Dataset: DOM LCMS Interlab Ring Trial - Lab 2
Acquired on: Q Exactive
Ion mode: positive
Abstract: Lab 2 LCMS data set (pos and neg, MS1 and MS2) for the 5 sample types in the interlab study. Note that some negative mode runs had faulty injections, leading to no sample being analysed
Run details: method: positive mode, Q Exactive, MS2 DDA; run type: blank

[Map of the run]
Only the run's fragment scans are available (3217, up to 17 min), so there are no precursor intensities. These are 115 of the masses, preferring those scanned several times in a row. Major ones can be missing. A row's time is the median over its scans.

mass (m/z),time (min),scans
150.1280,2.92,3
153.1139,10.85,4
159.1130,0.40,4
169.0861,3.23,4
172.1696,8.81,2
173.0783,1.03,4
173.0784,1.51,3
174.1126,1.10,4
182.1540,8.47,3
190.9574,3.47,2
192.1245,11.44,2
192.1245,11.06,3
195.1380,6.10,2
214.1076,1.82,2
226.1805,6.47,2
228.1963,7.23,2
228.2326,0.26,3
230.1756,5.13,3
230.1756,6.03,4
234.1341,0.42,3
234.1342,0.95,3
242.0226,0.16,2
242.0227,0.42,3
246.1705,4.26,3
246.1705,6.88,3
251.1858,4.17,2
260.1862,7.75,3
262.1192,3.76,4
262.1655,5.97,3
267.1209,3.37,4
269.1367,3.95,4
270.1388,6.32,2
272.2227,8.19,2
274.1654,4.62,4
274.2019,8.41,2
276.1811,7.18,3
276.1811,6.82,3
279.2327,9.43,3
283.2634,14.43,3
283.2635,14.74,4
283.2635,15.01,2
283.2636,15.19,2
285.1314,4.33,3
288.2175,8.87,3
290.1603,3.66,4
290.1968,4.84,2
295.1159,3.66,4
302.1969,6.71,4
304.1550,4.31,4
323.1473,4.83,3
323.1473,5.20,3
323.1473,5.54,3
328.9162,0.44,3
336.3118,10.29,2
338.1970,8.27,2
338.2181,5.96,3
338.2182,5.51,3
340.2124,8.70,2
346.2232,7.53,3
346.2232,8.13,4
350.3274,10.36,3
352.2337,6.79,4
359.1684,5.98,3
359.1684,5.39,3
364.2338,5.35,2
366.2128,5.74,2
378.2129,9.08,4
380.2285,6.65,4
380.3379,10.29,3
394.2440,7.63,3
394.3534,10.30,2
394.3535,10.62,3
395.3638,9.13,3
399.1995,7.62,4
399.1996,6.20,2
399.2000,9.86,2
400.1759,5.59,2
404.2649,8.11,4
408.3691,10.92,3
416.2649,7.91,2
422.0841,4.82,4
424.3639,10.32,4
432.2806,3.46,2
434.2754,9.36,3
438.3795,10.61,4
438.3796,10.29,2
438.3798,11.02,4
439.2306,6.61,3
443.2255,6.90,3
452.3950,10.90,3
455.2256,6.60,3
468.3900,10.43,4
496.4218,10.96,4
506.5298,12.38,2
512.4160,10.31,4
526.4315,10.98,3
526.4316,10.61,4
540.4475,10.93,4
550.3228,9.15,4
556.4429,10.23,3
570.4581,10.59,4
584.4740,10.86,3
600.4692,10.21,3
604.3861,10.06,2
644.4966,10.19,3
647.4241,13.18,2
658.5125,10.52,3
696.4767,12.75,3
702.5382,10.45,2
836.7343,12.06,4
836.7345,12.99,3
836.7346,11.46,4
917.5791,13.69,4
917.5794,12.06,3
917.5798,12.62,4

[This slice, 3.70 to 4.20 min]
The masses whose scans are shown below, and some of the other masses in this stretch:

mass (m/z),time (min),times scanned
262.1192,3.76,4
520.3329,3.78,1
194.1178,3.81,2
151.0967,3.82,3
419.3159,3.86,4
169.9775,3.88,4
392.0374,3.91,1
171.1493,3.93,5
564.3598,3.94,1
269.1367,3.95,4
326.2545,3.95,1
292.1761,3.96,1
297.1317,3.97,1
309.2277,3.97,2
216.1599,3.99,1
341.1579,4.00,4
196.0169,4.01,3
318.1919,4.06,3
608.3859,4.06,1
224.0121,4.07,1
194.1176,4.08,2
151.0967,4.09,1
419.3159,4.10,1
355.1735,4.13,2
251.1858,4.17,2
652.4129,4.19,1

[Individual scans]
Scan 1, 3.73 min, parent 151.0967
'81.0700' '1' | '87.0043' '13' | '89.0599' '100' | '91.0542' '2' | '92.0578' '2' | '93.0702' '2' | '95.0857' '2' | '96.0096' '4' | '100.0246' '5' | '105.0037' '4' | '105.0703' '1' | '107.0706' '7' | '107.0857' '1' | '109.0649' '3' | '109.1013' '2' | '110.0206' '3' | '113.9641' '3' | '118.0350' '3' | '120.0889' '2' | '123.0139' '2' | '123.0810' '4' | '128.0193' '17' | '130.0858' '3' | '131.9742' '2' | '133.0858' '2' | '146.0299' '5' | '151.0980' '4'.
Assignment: [M+H]+ of C6H14O4; a weak lead is Triethylene glycol, OCCOCCOCCO or something close to it. Likely class: Organooxygen compounds.
Candidates for C6H14O4 [M+H]+, with the chance of each:
  Triethylene glycol, OCCOCCOCCO (42%)
  something else (58%)

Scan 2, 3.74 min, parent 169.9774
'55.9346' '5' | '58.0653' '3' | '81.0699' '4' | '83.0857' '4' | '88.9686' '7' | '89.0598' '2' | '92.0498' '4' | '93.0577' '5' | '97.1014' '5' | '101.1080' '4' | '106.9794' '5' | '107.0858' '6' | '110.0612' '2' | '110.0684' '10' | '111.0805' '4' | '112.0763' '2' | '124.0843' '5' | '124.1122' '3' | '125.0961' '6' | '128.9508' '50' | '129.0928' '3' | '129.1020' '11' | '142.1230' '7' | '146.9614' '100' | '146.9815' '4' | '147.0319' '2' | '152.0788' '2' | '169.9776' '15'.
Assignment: Likely inorganic or metal-containing ion.

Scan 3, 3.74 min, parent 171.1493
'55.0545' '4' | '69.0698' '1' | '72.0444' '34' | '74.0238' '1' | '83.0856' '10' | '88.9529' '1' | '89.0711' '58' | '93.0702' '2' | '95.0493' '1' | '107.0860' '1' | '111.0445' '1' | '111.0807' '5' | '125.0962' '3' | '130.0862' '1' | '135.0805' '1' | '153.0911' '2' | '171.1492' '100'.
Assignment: [M+H]+ of C9H18N2O; a weak lead is 3-Cyclohexyl-1,1-dimethylurea, CN(C)C(=O)NC1CCCCC1 or something close to it.
Candidates for C9H18N2O [M+H]+, with the chance of each:
  3-Cyclohexyl-1,1-dimethylurea, CN(C)C(=O)NC1CCCCC1 (33%)
  something else (67%)

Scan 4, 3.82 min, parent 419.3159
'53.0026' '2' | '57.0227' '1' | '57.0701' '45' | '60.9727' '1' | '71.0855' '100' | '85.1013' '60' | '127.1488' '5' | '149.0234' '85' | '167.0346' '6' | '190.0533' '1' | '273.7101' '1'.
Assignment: Ion formula C26H43O4+; adduct and structure open.

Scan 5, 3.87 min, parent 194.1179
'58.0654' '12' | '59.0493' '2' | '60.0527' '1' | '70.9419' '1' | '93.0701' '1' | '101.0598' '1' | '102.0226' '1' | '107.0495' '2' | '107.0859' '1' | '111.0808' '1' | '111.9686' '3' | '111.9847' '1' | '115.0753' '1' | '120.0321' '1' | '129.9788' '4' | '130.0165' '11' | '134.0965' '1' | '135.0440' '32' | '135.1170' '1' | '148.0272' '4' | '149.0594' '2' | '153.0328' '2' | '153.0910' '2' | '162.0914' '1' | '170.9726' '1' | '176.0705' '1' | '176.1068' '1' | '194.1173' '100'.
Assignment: Ion formula C11H16NO2+; adduct and structure open.

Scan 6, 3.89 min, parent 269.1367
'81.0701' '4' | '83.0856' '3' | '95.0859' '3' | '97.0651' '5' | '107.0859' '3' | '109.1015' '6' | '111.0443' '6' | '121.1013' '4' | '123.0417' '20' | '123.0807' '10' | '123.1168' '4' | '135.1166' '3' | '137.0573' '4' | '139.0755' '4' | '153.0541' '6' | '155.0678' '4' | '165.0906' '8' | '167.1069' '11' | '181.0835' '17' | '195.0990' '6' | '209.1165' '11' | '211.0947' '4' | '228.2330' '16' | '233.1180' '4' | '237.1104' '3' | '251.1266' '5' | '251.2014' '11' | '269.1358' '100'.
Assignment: C12H22NaO5+; most likely C12H22O5 as [M+Na]+. No structure assigned.

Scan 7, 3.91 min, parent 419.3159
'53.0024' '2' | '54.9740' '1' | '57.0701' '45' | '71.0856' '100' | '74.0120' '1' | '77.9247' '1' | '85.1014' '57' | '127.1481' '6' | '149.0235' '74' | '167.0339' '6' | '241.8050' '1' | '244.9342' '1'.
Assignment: Ion formula C26H43O4+; adduct and structure open. Likely class: Benzene and substituted derivatives.

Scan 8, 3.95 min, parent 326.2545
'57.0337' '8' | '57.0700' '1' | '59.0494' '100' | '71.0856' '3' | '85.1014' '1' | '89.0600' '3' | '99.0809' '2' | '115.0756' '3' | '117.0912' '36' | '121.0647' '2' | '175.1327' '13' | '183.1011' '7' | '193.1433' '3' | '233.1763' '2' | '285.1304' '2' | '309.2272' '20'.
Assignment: Neutral losses: NH3 to 309.2272. Likely PPG (5), CC(O)COC(C)COC(C)COC(C)COC(C)CO or a close isomer (C15H32O6, [M+NH4]+). Likely class: Organooxygen compounds.
Candidates for C15H32O6 [M+NH4]+, with the chance of each:
  PPG (5), CC(O)COC(C)COC(C)COC(C)COC(C)CO (35%)
  OCCCOCCCOCCCOCCCOCCCO (9%)
  CC(O)COCC(C)OC(C)COCC(C)OC(C)CO (3%)
  something else (53%)

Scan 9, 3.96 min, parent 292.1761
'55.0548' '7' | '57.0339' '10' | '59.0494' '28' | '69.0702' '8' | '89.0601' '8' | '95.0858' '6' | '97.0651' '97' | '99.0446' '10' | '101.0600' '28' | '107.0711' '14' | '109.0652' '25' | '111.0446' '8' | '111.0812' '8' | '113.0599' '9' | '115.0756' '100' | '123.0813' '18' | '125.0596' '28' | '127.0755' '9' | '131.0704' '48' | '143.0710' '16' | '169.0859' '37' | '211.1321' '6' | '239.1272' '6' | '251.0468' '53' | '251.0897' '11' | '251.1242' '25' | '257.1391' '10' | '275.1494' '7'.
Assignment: C13H26NO6+; most likely C13H22O6 as [M+NH4]+. No structure assigned.

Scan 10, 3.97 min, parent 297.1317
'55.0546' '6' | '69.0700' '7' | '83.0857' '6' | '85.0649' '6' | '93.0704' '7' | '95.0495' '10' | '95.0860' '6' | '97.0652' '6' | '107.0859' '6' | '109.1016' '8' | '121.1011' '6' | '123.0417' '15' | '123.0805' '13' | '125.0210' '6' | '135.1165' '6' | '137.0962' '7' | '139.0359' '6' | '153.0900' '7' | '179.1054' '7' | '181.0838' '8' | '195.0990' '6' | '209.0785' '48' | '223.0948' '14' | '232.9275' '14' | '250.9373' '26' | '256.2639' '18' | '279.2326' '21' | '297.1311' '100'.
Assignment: Elutes with scan 9, and the two masses fit one molecule, C13H22O6, as [M+NH4]+ there and [M+Na]+ here. That would make the ion C13H22NaO6+.

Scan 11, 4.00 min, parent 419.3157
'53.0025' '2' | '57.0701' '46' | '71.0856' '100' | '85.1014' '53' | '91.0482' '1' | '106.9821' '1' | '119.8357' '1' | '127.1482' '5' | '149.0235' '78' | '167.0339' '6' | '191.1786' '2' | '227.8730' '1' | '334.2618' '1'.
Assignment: Ion formula C26H43O4+; adduct and structure open. Likely class: Benzene and substituted derivatives.

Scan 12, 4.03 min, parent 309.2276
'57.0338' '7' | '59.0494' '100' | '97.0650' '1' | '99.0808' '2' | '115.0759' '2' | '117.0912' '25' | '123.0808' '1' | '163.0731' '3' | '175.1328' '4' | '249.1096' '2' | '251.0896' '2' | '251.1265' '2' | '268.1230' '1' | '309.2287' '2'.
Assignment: Appears at about the same time as scan 8, and the two masses fit one molecule, C15H32O6, as [M+NH4]+ there and [M+H]+ here. That would make the ion C15H33O6+.
Candidates for C15H32O6 [M+H]+, with the chance of each:
  PPG (5), CC(O)COC(C)COC(C)COC(C)COC(C)CO (28%)
  CC(O)COCC(C)OC(C)COCC(C)OC(C)CO (8%)
  CC(O)COC(C)COCC(C)OCC(C)OCC(C)O (4%)
  OCCCOCCCOCCCOCCCOCCCO (3%)
  something else (57%)

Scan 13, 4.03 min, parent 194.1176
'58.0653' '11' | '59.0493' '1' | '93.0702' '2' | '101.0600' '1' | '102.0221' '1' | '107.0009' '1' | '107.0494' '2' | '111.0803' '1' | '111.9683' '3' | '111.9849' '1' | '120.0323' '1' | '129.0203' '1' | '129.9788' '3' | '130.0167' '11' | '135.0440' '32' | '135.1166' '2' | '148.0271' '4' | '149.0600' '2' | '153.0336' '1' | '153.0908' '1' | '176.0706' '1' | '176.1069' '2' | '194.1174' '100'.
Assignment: Ion formula C11H16NO2+; adduct and structure open.

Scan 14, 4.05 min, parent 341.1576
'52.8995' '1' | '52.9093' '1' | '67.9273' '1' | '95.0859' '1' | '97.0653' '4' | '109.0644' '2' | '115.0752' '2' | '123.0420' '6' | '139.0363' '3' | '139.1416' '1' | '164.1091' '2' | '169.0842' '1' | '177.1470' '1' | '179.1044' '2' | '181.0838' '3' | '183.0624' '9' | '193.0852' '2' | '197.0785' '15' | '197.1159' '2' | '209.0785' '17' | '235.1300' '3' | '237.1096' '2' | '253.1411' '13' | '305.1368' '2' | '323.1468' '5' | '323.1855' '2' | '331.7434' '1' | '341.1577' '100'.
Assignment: Neutral losses: H2O to 323.1468, C6H10O5 to 179.1044. Tentative composition C15H26NaO7+.

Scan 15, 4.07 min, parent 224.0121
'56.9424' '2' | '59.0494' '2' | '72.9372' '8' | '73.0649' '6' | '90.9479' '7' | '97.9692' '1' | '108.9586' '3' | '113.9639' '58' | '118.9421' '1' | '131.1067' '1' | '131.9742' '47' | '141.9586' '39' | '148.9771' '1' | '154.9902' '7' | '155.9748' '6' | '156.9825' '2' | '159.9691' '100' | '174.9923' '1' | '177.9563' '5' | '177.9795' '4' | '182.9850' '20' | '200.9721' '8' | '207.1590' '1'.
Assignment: Likely inorganic or metal-containing ion.

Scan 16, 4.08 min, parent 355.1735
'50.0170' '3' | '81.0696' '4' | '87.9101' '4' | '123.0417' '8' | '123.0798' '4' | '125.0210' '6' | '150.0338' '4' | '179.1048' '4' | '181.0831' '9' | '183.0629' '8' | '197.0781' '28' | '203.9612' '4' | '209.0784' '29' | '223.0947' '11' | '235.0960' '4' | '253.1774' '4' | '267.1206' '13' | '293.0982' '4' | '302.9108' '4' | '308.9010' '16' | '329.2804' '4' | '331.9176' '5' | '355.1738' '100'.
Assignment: C16H28NaO7+; most likely C16H28O7 as [M+Na]+. No structure assigned.

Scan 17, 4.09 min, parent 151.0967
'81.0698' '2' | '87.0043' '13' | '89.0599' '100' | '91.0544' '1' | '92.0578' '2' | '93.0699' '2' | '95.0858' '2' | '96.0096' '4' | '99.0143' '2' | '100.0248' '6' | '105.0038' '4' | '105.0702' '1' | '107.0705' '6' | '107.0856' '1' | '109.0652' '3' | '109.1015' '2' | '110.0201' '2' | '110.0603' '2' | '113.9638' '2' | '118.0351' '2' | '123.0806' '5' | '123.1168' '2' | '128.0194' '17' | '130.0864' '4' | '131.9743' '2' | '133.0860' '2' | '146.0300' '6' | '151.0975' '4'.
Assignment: [M+H]+ of C6H14O4; best candidate, uncertain: Triethylene glycol, OCCOCCOCCO.
Candidates for C6H14O4 [M+H]+, with the chance of each:
  Triethylene glycol, OCCOCCOCCO (53%)
  something else (47%)

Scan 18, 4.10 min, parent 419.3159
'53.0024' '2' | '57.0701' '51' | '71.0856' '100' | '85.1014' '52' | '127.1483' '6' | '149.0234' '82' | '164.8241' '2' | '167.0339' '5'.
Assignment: Ion formula C26H43O4+; adduct and structure open.

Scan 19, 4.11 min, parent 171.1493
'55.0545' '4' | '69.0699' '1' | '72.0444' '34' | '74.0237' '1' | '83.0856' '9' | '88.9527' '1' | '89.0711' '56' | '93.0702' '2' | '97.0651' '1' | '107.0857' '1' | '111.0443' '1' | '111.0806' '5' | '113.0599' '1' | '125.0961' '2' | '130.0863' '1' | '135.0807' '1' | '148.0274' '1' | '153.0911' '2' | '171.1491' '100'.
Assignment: [M+H]+ of C9H18N2O; a weak lead is 3-Cyclohexyl-1,1-dimethylurea, CN(C)C(=O)NC1CCCCC1 or something close to it.
Candidates for C9H18N2O [M+H]+, with the chance of each:
  3-Cyclohexyl-1,1-dimethylurea, CN(C)C(=O)NC1CCCCC1 (33%)
  something else (67%)

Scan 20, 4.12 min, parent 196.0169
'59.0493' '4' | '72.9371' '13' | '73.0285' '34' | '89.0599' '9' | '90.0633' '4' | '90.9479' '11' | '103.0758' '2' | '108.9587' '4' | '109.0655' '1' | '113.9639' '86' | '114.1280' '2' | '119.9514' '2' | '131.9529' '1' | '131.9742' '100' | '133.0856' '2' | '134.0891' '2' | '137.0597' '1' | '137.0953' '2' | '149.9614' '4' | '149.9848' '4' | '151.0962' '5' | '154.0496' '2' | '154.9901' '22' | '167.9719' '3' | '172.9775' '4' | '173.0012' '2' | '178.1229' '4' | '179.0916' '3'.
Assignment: Likely inorganic or metal-containing ion.

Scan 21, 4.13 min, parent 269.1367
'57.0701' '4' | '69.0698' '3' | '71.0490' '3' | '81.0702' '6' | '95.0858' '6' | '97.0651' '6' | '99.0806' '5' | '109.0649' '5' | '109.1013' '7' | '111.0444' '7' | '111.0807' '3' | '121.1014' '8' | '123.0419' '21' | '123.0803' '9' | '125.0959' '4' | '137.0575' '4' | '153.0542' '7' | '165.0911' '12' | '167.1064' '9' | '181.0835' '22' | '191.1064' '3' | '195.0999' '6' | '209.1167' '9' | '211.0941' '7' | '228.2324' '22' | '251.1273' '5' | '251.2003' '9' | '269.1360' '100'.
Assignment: C12H22NaO5+; most likely C12H22O5 as [M+Na]+. No structure assigned.

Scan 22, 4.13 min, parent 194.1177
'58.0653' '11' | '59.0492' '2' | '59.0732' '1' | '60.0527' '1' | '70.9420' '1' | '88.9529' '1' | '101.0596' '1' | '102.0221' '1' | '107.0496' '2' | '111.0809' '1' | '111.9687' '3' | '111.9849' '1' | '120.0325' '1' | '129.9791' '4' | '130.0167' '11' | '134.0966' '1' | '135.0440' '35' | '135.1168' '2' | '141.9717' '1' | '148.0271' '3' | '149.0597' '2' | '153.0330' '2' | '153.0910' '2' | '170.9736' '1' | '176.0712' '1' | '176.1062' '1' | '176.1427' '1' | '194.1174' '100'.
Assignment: Ion formula C11H16NO2+; adduct and structure open.

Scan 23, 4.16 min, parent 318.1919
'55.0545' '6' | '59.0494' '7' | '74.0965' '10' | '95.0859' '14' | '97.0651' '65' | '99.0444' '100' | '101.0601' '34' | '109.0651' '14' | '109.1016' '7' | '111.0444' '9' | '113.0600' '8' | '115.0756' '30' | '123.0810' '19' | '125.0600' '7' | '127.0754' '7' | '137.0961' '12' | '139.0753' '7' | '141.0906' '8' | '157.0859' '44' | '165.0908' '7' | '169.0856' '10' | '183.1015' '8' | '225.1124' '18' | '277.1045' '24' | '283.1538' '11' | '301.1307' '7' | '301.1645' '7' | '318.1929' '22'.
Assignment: Ion formula C15H28NO6+; adduct and structure open.

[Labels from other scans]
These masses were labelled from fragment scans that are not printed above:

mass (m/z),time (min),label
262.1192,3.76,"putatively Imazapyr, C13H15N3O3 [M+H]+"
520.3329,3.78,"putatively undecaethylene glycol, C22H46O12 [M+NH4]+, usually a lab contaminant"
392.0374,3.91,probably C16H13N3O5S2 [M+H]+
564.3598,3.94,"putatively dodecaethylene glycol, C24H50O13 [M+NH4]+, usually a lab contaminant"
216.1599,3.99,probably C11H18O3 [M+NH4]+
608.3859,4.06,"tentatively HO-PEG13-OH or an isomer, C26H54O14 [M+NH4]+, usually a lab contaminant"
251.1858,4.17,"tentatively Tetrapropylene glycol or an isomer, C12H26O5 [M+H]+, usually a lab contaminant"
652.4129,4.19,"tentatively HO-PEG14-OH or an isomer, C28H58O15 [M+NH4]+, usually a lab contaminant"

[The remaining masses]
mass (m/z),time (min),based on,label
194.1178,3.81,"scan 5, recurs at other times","C11H16NO2+ (perhaps background, or a peak's tail)"
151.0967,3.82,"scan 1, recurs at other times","tentatively Triethylene glycol or an isomer, C6H14O4 [M+H]+, usually a lab contaminant (perhaps background, or a peak's tail)"
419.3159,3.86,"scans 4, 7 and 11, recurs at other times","C26H43O4+ (perhaps background, or a peak's tail)"
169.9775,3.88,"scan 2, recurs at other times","probably an inorganic or metal-containing ion (perhaps background, or a peak's tail)"
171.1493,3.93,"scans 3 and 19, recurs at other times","tentatively 3-Cyclohexyl-1,1-dimethylurea or an isomer, C9H18N2O [M+H]+ (perhaps background, or a peak's tail)"
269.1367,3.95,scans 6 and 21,probably C12H22O5 [M+Na]+
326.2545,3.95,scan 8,"likely PPG (5) or an isomer, C15H32O6 [M+NH4]+, usually a lab contaminant"
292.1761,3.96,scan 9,probably C13H22O6 [M+NH4]+
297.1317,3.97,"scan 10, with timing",probably [M+Na]+ of the molecule that gives 292.1761 (C13H22O6)
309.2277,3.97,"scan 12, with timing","probably [M+H]+ of the molecule that gives 326.2545 (likely PPG (5) or an isomer), usually a lab contaminant"
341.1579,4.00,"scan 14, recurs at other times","tentatively C15H26NaO7+ (perhaps background, or a peak's tail)"
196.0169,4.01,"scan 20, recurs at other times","probably an inorganic or metal-containing ion (perhaps background, or a peak's tail)"
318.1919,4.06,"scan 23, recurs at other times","C15H28NO6+ (perhaps background, or a peak's tail)"
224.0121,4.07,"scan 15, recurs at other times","probably an inorganic or metal-containing ion (perhaps background, or a peak's tail)"
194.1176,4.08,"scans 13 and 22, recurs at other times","C11H16NO2+ (perhaps background, or a peak's tail)"
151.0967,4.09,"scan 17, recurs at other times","tentatively Triethylene glycol, C6H14O4 [M+H]+, usually a lab contaminant (perhaps background, or a peak's tail)"
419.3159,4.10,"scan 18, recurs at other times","C26H43O4+ (perhaps background, or a peak's tail)"
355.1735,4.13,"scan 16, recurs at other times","probably C16H28O7 [M+Na]+ (perhaps background, or a peak's tail)"

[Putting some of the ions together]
- At 3.95 min, 2 masses probably come from one molecule, likely PPG (5) or an isomer (C15H32O6), usually a lab contaminant: 326.2545 [M+NH4]+ and 309.2277 [M+H]+.
- At 3.96 min, 2 masses probably come from one molecule, C13H22O6: 292.1761 [M+NH4]+ and 297.1317 [M+Na]+.